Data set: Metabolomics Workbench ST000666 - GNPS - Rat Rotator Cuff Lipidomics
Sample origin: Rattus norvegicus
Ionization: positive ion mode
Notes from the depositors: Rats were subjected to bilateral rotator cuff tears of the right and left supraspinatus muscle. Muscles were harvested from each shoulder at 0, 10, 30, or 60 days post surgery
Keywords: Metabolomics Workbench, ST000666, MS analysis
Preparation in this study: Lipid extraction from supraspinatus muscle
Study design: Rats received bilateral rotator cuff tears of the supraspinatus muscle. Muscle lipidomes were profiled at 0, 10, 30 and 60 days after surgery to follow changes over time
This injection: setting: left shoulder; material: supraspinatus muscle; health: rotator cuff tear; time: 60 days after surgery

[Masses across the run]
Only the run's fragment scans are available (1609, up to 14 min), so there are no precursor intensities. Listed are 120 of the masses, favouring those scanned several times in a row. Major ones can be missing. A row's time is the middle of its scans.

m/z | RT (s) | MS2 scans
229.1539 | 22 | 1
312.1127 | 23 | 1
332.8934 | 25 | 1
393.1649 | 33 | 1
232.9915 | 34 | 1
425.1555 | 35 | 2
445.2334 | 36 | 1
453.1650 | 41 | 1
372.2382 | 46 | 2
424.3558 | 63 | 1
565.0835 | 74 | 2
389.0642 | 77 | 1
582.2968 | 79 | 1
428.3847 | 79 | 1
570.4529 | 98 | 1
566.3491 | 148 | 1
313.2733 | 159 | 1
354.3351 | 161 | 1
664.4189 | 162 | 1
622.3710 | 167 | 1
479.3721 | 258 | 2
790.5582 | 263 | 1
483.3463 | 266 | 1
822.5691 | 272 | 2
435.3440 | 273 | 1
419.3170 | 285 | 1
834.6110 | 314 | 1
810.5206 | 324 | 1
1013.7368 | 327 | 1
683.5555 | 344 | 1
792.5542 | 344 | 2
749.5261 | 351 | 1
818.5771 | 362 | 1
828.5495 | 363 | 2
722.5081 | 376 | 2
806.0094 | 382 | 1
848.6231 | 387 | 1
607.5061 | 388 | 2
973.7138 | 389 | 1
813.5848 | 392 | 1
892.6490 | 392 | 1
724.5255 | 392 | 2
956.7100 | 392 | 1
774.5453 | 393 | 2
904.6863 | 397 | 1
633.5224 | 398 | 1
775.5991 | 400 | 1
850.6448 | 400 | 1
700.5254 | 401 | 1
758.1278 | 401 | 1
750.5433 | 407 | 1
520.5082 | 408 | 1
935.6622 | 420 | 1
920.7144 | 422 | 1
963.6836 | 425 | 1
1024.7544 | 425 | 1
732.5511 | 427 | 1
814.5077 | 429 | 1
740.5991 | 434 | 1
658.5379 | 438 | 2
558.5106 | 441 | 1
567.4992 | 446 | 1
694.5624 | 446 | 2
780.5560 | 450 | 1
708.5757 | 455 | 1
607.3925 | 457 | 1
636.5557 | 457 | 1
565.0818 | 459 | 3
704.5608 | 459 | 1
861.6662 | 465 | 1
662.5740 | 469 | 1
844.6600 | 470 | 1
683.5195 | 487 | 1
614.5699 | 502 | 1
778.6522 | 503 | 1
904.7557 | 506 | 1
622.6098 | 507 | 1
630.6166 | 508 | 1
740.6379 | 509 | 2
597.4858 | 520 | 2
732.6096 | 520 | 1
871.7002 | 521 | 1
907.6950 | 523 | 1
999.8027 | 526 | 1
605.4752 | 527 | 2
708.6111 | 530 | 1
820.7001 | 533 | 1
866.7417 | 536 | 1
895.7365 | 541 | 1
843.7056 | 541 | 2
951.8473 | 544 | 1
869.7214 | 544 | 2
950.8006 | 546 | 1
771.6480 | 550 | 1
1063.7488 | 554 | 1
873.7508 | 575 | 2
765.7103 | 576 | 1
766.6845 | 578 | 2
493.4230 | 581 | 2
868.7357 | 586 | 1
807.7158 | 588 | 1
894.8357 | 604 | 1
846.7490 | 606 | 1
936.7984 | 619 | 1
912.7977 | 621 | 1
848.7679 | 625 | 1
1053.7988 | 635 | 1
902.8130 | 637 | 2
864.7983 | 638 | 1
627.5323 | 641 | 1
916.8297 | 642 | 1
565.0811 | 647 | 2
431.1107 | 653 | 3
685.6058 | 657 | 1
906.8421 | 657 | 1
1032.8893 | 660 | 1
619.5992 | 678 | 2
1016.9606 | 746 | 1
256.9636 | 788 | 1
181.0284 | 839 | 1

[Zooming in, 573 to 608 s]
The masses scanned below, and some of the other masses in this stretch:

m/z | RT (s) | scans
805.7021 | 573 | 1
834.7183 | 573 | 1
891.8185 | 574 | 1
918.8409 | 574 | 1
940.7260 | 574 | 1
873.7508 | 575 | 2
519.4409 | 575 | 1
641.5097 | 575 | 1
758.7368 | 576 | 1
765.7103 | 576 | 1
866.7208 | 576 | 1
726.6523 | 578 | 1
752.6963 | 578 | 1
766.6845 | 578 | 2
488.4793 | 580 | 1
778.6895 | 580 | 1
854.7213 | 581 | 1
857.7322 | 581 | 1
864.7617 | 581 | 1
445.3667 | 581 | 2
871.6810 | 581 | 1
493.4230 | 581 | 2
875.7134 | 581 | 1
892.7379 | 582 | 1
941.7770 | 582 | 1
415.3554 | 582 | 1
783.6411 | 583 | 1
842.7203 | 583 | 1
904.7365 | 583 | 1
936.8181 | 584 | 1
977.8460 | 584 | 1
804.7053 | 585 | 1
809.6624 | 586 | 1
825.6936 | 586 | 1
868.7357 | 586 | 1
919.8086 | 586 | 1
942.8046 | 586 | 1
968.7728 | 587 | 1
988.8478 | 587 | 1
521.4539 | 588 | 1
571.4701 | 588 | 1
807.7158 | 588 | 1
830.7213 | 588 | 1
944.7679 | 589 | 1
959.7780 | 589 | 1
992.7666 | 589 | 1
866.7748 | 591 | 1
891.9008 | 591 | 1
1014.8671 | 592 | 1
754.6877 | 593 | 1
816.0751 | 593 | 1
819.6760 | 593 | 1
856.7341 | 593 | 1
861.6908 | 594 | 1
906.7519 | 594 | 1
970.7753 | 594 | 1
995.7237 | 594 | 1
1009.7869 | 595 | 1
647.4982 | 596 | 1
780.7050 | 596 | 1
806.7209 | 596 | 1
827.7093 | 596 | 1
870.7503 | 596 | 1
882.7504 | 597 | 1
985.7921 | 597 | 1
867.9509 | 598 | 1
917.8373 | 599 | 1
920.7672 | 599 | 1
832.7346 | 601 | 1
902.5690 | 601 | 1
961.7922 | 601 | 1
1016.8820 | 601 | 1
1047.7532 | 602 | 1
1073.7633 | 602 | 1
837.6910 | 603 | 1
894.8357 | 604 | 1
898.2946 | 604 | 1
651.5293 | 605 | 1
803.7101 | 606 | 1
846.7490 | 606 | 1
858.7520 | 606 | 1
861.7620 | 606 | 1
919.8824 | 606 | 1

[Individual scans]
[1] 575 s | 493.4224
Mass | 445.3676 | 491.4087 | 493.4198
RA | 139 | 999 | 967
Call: Formula candidates: C31H57O4+, score 0.83. If right, neutral C31H56O4, [M+H]+.

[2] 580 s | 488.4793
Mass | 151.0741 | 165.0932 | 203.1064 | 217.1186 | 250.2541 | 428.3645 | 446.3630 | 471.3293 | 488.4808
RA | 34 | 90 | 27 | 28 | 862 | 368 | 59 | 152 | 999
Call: Probably Cer 33:1;O2, C33H65NO3, as [M+H-2H2O]+. (p = 0.83).
Peaks:
250.2541 C17H32N+
488.4808 precursor

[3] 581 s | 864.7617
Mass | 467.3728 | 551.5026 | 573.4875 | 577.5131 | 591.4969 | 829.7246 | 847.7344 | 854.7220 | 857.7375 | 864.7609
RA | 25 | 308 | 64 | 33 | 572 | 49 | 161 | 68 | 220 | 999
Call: Ion formula probably C53H102NO7+.
Peaks:
467.3728 C28H51O5+
551.5026 C35H67O4+
591.4969 C37H67O5+
829.7246 C53H97O6+
847.7344 C53H99O7+
864.7609 precursor

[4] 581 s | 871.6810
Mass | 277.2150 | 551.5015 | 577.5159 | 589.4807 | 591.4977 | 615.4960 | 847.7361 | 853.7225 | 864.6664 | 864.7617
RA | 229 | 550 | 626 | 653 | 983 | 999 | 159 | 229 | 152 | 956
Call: Ion formula probably C55H92NaO6+.

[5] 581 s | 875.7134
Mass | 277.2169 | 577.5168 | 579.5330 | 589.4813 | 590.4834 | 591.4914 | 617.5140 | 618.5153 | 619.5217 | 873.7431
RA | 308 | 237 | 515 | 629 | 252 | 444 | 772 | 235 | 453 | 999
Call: Ion formula probably C57H95O6+. Another ion of the same compound would help confirm this.

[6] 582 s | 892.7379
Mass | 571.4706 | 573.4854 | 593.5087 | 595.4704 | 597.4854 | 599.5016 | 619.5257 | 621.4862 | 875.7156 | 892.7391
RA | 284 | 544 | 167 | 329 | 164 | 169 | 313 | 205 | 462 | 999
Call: triacylglycerol; TG 54:8; C57H94O6; [M+NH4]+.
Peaks:
571.4706 C37H63O4+
573.4854 C37H65O4+
595.4704 C39H63O4+
597.4854 C39H65O4+
599.5016 C39H67O4+
619.5257 C39H71O5+
621.4862 C41H65O4+
875.7156 C57H95O6+
892.7391 precursor

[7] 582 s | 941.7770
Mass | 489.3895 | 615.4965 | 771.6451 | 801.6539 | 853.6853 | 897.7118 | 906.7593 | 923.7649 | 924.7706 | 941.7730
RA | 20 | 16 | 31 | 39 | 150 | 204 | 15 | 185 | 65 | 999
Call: Ion formula probably C57H106NaO8+.
Peaks:
489.3895 C29H54NaO4+
801.6539 C48H90NaO7+
853.6853 C52H94NaO7+
897.7118 C54H98NaO8+
923.7649 C57H104NaO7+
941.7730 precursor

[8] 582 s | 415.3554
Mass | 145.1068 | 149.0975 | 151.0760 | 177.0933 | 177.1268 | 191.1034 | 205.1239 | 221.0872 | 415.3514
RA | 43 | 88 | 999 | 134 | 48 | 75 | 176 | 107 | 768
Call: Formula candidates: C28H47O2+, score 0.80. Assuming C28H47O2+: assigned ions: 205.1239 C13H17O2+, 177.1268 C12H17O+, 151.0760 C9H11O2+, 149.0975 C10H13O+.

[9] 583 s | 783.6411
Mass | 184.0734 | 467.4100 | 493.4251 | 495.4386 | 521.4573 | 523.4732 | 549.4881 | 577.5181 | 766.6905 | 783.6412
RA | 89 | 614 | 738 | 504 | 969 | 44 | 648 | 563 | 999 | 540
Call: Ion formula probably C48H88NaO6+. (p = 0.53)

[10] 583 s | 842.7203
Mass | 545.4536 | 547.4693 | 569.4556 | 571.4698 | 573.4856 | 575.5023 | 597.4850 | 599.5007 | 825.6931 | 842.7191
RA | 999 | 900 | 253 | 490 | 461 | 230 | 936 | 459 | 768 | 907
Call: [M+NH4]+ of TG 50:5, C53H92O6 (rule-based lipid annotation).
Peaks:
545.4536 C35H61O4+
547.4693 C35H63O4+
569.4556 C37H61O4+
571.4698 C37H63O4+
573.4856 C37H65O4+
575.5023 C37H67O4+
597.4850 C39H65O4+
599.5007 C39H67O4+
825.6931 C53H93O6+
842.7191 precursor

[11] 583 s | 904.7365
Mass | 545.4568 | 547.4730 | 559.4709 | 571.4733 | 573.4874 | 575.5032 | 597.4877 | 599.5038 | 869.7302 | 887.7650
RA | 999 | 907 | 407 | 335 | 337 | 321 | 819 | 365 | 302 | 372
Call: Ion formula probably C58H98NO6+. (p = 0.83). Class: Glycerolipids.
Peaks:
545.4568 C35H61O4+
547.4730 C35H63O4+
559.4709 C36H63O4+
571.4733 C37H63O4+
573.4874 C37H65O4+
575.5032 C37H67O4+
597.4877 C39H65O4+
599.5038 C39H67O4+

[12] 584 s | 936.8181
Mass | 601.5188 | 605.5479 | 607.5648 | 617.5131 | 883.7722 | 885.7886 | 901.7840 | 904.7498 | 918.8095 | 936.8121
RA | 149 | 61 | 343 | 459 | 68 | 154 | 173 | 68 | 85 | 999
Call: Precursor loses H2O to 918.8095, H2O + NH3 to 901.7840.

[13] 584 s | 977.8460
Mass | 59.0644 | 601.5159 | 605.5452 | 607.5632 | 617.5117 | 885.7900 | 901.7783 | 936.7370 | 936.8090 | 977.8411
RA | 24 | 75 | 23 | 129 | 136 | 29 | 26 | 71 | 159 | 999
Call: Ion formula probably C59H113N2O8+. Another ion of the same compound would help confirm this. (p = 0.75).
Peaks:
605.5452 C34H73N2O6+
607.5632 C39H75O4+
977.8411 precursor

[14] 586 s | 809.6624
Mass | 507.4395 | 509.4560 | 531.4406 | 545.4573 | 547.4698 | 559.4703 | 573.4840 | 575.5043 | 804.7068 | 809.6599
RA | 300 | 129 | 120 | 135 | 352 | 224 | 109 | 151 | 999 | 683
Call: Ion formula C50H90NaO6+; adduct and structure open. (p = 0.96) Class: Glycerolipids. Another ion of the same compound would help confirm this.

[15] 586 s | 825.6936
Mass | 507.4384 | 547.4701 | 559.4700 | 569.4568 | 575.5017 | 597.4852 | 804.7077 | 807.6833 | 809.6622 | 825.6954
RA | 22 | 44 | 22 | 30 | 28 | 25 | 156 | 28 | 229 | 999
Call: Appears at about the same time as scan 10, and together they fit one molecule, C53H92O6, as [M+NH4]+ there and [M+H]+ here. So this ion is probably C53H93O6+.
Peaks:
507.4384 C32H59O4+
547.4701 C35H63O4+
559.4700 C36H63O4+
569.4568 C37H61O4+
575.5017 C37H67O4+
597.4852 C39H65O4+
807.6833 C53H91O5+
809.6622 C52H89O6+
825.6954 precursor

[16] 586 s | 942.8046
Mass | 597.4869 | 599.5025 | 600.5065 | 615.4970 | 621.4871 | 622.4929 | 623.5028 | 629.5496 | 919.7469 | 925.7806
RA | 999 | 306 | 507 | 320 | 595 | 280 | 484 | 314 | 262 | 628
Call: Precursor loses NH3 to 925.7806.

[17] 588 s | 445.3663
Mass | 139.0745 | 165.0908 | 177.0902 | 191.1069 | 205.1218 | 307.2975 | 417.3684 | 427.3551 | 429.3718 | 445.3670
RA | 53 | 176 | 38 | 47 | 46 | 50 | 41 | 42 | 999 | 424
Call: Ion formula C29H49O3+; adduct and structure open. A better scan would help confirm this.

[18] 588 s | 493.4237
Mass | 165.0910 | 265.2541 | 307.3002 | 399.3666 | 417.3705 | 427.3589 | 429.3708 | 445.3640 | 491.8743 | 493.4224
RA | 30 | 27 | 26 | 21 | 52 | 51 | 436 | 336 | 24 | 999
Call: Ion formula probably C31H57O4+. (p = 0.55).
Peaks:
165.0910 C10H13O2+
265.2541 C18H33O+
307.3002 C21H39O+
417.3705 C28H49O2+
427.3589 C29H47O2+
429.3708 C29H49O2+
493.4224 precursor

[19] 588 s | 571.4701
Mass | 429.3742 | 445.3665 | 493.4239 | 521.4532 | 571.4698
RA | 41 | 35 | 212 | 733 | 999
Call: Precursor loses C6H6 to 493.4239. Formula candidates: C37H63O4+, score 0.78; C32H63N2O6+, score 0.11. If right, neutral C37H62O4, [M+H]+. Assuming C37H63O4+: fragment formulas: 521.4532 C33H61O4+, 493.4239 C31H57O4+, 445.3665 C29H49O3+, 429.3742 C29H49O2+.

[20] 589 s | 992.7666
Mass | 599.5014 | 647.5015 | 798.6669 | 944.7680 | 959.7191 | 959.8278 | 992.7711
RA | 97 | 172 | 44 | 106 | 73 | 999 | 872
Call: Ion formula C63H103NNaO6+; adduct and structure open. Another ion of the same compound would help confirm this.

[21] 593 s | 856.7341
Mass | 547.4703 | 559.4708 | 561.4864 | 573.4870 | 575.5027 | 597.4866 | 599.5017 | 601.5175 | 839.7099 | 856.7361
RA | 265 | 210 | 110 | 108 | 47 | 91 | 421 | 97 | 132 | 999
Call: Level 3: TG 51:5 | C54H94O6 | [M+NH4]+.
Peaks:
547.4703 C35H63O4+
559.4708 C36H63O4+
561.4864 C36H65O4+
573.4870 C37H65O4+
575.5027 C37H67O4+
597.4866 C39H65O4+
599.5017 C39H67O4+
601.5175 C39H69O4+
839.7099 C54H95O6+
856.7361 precursor

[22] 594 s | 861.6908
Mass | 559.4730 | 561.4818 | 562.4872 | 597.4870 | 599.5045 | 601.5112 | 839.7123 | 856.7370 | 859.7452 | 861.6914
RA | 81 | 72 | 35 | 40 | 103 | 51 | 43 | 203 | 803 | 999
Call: Comes out with scan 21, and together they fit one molecule, C54H94O6, as [M+NH4]+ there and [M+Na]+ here. So this ion is probably C54H94NaO6+.

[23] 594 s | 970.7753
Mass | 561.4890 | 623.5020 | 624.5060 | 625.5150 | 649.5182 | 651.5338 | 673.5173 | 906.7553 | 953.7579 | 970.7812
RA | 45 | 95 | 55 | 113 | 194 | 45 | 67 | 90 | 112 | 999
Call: Ion formula C63H104NO6+; adduct and structure open. (p = 0.99). Class: Glycerolipids.
Peaks:
561.4890 C36H65O4+
623.5020 C41H67O4+
625.5150 C41H69O4+
649.5182 C43H69O4+
651.5338 C43H71O4+
673.5173 C45H69O4+
906.7553 C58H100NO6+
953.7579 C63H101O6+
970.7812 precursor

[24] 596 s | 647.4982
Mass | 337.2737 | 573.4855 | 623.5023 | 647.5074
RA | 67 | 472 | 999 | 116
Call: Formula candidates: C38H67N2O6+, score 0.21.

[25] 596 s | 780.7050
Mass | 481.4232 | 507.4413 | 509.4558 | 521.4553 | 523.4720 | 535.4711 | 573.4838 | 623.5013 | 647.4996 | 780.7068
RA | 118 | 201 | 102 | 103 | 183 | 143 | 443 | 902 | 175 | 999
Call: triacylglycerol; TG 45:1; C48H90O6; [M+NH4]+.
Peaks:
481.4232 C30H57O4+
507.4413 C32H59O4+
509.4558 C32H61O4+
521.4553 C33H61O4+
523.4720 C33H63O4+
535.4711 C34H63O4+
780.7068 precursor

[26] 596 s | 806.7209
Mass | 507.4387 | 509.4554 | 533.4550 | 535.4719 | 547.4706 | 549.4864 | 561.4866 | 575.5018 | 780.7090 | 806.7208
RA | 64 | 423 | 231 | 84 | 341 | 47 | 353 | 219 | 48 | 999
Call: Lipid: TG 47:2 (C50H92O6, [M+NH4]+).
Peaks:
507.4387 C32H59O4+
509.4554 C32H61O4+
533.4550 C34H61O4+
535.4719 C34H63O4+
547.4706 C35H63O4+
549.4864 C35H65O4+
561.4866 C36H65O4+
575.5018 C37H67O4+
780.7090 C48H94NO6+
806.7208 precursor

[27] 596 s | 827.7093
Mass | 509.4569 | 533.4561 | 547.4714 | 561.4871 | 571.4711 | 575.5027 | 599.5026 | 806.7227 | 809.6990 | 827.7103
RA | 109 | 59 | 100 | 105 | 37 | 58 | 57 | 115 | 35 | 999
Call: Ion formula probably C53H95O6+. (p = 0.79).
Peaks:
509.4569 C32H61O4+
533.4561 C34H61O4+
547.4714 C35H63O4+
561.4871 C36H65O4+
571.4711 C37H63O4+
575.5027 C37H67O4+
599.5026 C39H67O4+
809.6990 C53H93O5+
827.7103 precursor

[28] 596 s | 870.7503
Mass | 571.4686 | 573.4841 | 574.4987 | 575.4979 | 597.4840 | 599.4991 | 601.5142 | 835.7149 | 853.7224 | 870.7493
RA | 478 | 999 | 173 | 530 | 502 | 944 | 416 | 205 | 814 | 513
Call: Lipid: TG 52:5 (C55H96O6, [M+NH4]+).
Peaks:
571.4686 C37H63O4+
573.4841 C37H65O4+
597.4840 C39H65O4+
599.4991 C39H67O4+
835.7149 C55H95O5+
853.7224 C55H97O6+
870.7493 precursor

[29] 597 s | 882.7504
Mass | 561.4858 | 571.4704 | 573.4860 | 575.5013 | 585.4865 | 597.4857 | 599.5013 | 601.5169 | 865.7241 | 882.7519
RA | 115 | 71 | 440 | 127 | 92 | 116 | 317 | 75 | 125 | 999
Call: triacylglycerol; TG 53:6; C56H96O6; [M+NH4]+. Sum composition; the individual chains are not resolved.
Peaks:
561.4858 C36H65O4+
571.4704 C37H63O4+
573.4860 C37H65O4+
575.5013 C37H67O4+
585.4865 C38H65O4+
597.4857 C39H65O4+
599.5013 C39H67O4+
601.5169 C39H69O4+
865.7241 C56H97O6+
882.7519 precursor

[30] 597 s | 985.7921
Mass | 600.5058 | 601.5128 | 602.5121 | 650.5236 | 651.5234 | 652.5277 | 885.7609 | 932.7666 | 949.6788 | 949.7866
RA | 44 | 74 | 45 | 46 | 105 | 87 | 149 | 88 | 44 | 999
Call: Ion formula probably C63H105N2O6+. Another ion of the same compound would help confirm this. Much of the strong signal is not assigned to this ion.

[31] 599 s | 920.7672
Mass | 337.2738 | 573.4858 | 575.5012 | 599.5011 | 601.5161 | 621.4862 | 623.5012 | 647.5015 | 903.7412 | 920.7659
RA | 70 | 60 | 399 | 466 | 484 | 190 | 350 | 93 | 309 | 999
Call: triacylglycerol; TG 56:8; C59H98O6; [M+NH4]+.
Peaks:
337.2738 C21H37O3+
573.4858 C37H65O4+
575.5012 C37H67O4+
599.5011 C39H67O4+
601.5161 C39H69O4+
621.4862 C41H65O4+
623.5012 C41H67O4+
647.5015 C43H67O4+
903.7412 C59H99O6+
920.7659 precursor

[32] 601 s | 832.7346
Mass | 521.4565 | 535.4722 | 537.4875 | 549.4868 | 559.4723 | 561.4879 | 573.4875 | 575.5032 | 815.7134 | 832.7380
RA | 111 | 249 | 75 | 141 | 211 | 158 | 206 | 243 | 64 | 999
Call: [M+NH4]+ of TG 49:3, C52H94O6 (rule-based lipid annotation). Sum composition; the individual chains are not resolved.
Peaks:
521.4565 C33H61O4+
535.4722 C34H63O4+
537.4875 C34H65O4+
549.4868 C35H65O4+
559.4723 C36H63O4+
561.4879 C36H65O4+
573.4875 C37H65O4+
575.5032 C37H67O4+
815.7134 C52H95O6+
832.7380 precursor

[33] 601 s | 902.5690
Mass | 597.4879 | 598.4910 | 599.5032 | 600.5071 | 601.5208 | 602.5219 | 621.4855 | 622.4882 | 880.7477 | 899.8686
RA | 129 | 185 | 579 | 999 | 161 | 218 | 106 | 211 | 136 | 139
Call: Ion formula probably C47H85NO13P+. (p = 0.72).
Peaks:
599.5032 C39H67O4+
600.5071 C35H71NO4P+
601.5208 C39H69O4+
621.4855 C34H70O7P+
622.4882 C33H68NO9+

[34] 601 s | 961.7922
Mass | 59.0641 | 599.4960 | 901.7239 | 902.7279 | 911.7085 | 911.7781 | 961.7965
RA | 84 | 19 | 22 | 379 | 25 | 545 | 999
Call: Ion formula C61H105N2O6+; adduct and structure open. Another ion of the same compound would help confirm this. (p = 0.94).
Peaks:
901.7239 C59H97O6+
902.7279 C58H96NO6+
911.7781 C57H103N2O6+
961.7965 precursor

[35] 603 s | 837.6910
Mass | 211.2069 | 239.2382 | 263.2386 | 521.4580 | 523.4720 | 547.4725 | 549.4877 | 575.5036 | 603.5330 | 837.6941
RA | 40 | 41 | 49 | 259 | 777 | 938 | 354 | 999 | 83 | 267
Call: Comes out with scan 32, and together they fit one molecule, C52H94O6, as [M+NH4]+ there and [M+Na]+ here. That would make the ion C52H94NaO6+.
Peaks:
211.2069 C14H27O+
239.2382 C16H31O+
263.2386 C18H31O+
837.6941 precursor

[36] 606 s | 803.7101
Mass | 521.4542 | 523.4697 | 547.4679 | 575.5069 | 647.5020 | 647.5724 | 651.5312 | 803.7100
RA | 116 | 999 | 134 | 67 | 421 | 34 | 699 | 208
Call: Ion formula probably C51H95O6+.

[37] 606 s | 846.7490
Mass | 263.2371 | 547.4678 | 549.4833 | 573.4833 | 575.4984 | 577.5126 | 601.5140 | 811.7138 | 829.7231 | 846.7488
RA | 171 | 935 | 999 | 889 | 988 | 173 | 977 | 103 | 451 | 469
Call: Ion formula probably C53H98NO6+. What was isolated is the M+2 isotope of that ion.

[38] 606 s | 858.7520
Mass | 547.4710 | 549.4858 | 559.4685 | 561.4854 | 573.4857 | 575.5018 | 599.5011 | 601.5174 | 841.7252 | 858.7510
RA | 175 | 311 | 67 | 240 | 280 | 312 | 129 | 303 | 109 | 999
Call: triacylglycerol; TG 51:4; C54H96O6; [M+NH4]+.
Peaks:
547.4710 C35H63O4+
549.4858 C35H65O4+
559.4685 C36H63O4+
561.4854 C36H65O4+
573.4857 C37H65O4+
575.5018 C37H67O4+
599.5011 C39H67O4+
601.5174 C39H69O4+
841.7252 C54H97O6+
858.7510 precursor

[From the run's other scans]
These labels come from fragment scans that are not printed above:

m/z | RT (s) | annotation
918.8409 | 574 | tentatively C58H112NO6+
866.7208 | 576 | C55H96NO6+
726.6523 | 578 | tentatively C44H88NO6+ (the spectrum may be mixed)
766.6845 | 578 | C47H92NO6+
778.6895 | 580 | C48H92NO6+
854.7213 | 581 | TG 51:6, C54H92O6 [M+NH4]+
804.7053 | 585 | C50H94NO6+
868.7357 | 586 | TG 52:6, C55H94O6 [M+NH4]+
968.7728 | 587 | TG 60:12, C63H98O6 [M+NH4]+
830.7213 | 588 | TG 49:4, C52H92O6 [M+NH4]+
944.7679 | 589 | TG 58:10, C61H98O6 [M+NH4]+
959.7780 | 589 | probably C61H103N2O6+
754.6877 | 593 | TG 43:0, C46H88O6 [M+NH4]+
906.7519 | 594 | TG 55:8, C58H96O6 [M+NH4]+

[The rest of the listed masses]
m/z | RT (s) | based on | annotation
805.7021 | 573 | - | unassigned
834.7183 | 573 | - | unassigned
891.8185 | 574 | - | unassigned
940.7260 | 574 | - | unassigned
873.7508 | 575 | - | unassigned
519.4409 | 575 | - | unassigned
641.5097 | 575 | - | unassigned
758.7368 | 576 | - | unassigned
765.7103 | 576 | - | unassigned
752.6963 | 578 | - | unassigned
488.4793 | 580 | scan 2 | likely Cer 33:1;O2, C33H65NO3 [M+H-2H2O]+
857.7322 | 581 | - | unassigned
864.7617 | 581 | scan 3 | tentatively C53H102NO7+
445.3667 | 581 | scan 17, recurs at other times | probably C29H49O3+ (perhaps background, or a peak's tail)
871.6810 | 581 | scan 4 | tentatively C55H92NaO6+
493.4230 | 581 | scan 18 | tentatively C31H57O4+
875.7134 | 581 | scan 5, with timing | probably [M+H]+ of the molecule that gives 892.7379 (TG 54:8)
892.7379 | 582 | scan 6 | TG 54:8, C57H94O6 [M+NH4]+
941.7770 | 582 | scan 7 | tentatively C57H106NaO8+
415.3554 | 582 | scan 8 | unassigned
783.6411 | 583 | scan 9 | tentatively C48H88NaO6+
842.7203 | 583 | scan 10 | TG 50:5, C53H92O6 [M+NH4]+
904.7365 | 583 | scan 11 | tentatively C58H98NO6+
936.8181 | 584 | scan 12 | unassigned
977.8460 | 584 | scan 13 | tentatively C59H113N2O8+
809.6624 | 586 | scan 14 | probably C50H90NaO6+
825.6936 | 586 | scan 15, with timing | probably [M+H]+ of the molecule that gives 842.7203 (TG 50:5)
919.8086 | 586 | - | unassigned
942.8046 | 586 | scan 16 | unassigned
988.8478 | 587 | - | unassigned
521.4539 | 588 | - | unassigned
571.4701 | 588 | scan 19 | unassigned
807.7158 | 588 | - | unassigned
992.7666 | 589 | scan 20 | probably C63H103NNaO6+
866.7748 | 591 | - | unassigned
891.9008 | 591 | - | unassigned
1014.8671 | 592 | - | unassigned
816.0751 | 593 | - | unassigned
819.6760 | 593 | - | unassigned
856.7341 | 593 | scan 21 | TG 51:5, C54H94O6 [M+NH4]+
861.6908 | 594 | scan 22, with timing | probably [M+Na]+ of the molecule that gives 856.7341 (TG 51:5)
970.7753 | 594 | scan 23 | C63H104NO6+
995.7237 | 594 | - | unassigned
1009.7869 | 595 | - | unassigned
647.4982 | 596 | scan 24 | unassigned
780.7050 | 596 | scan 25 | TG 45:1, C48H90O6 [M+NH4]+
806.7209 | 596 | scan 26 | TG 47:2, C50H92O6 [M+NH4]+
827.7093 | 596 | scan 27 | tentatively C53H95O6+
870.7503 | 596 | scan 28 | TG 52:5, C55H96O6 [M+NH4]+
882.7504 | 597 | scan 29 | TG 53:6, C56H96O6 [M+NH4]+
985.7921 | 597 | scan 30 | tentatively C63H105N2O6+ (the spectrum may be mixed)
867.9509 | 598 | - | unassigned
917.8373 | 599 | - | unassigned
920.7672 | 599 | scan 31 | TG 56:8, C59H98O6 [M+NH4]+
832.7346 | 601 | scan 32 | TG 49:3, C52H94O6 [M+NH4]+
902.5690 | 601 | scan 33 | tentatively C47H85NO13P+
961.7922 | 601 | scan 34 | probably C61H105N2O6+
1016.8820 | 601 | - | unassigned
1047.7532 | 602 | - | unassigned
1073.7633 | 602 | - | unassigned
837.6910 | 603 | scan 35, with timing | probably [M+Na]+ of the molecule that gives 832.7346 (TG 49:3)
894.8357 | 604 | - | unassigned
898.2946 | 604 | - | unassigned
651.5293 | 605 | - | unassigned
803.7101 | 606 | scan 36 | tentatively C51H95O6+
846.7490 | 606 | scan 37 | perhaps an isotope peak of C53H98NO6+
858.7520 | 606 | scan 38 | TG 51:4, C54H96O6 [M+NH4]+
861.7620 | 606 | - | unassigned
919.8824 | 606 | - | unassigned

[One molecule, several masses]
- At 582 s, 2 masses probably come from one molecule, TG 54:8 (C57H94O6): 892.7379 [M+NH4]+ and 875.7134 [M+H]+.
- At 583 s, 2 masses probably come from one molecule, TG 50:5 (C53H92O6): 842.7203 [M+NH4]+ and 825.6936 [M+H]+.
- At 593 s, 2 masses probably come from one molecule, TG 51:5 (C54H94O6): 856.7341 [M+NH4]+ and 861.6908 [M+Na]+.
- At 601 s, 2 masses probably come from one molecule, TG 49:3 (C52H94O6): 832.7346 [M+NH4]+ and 837.6910 [M+Na]+.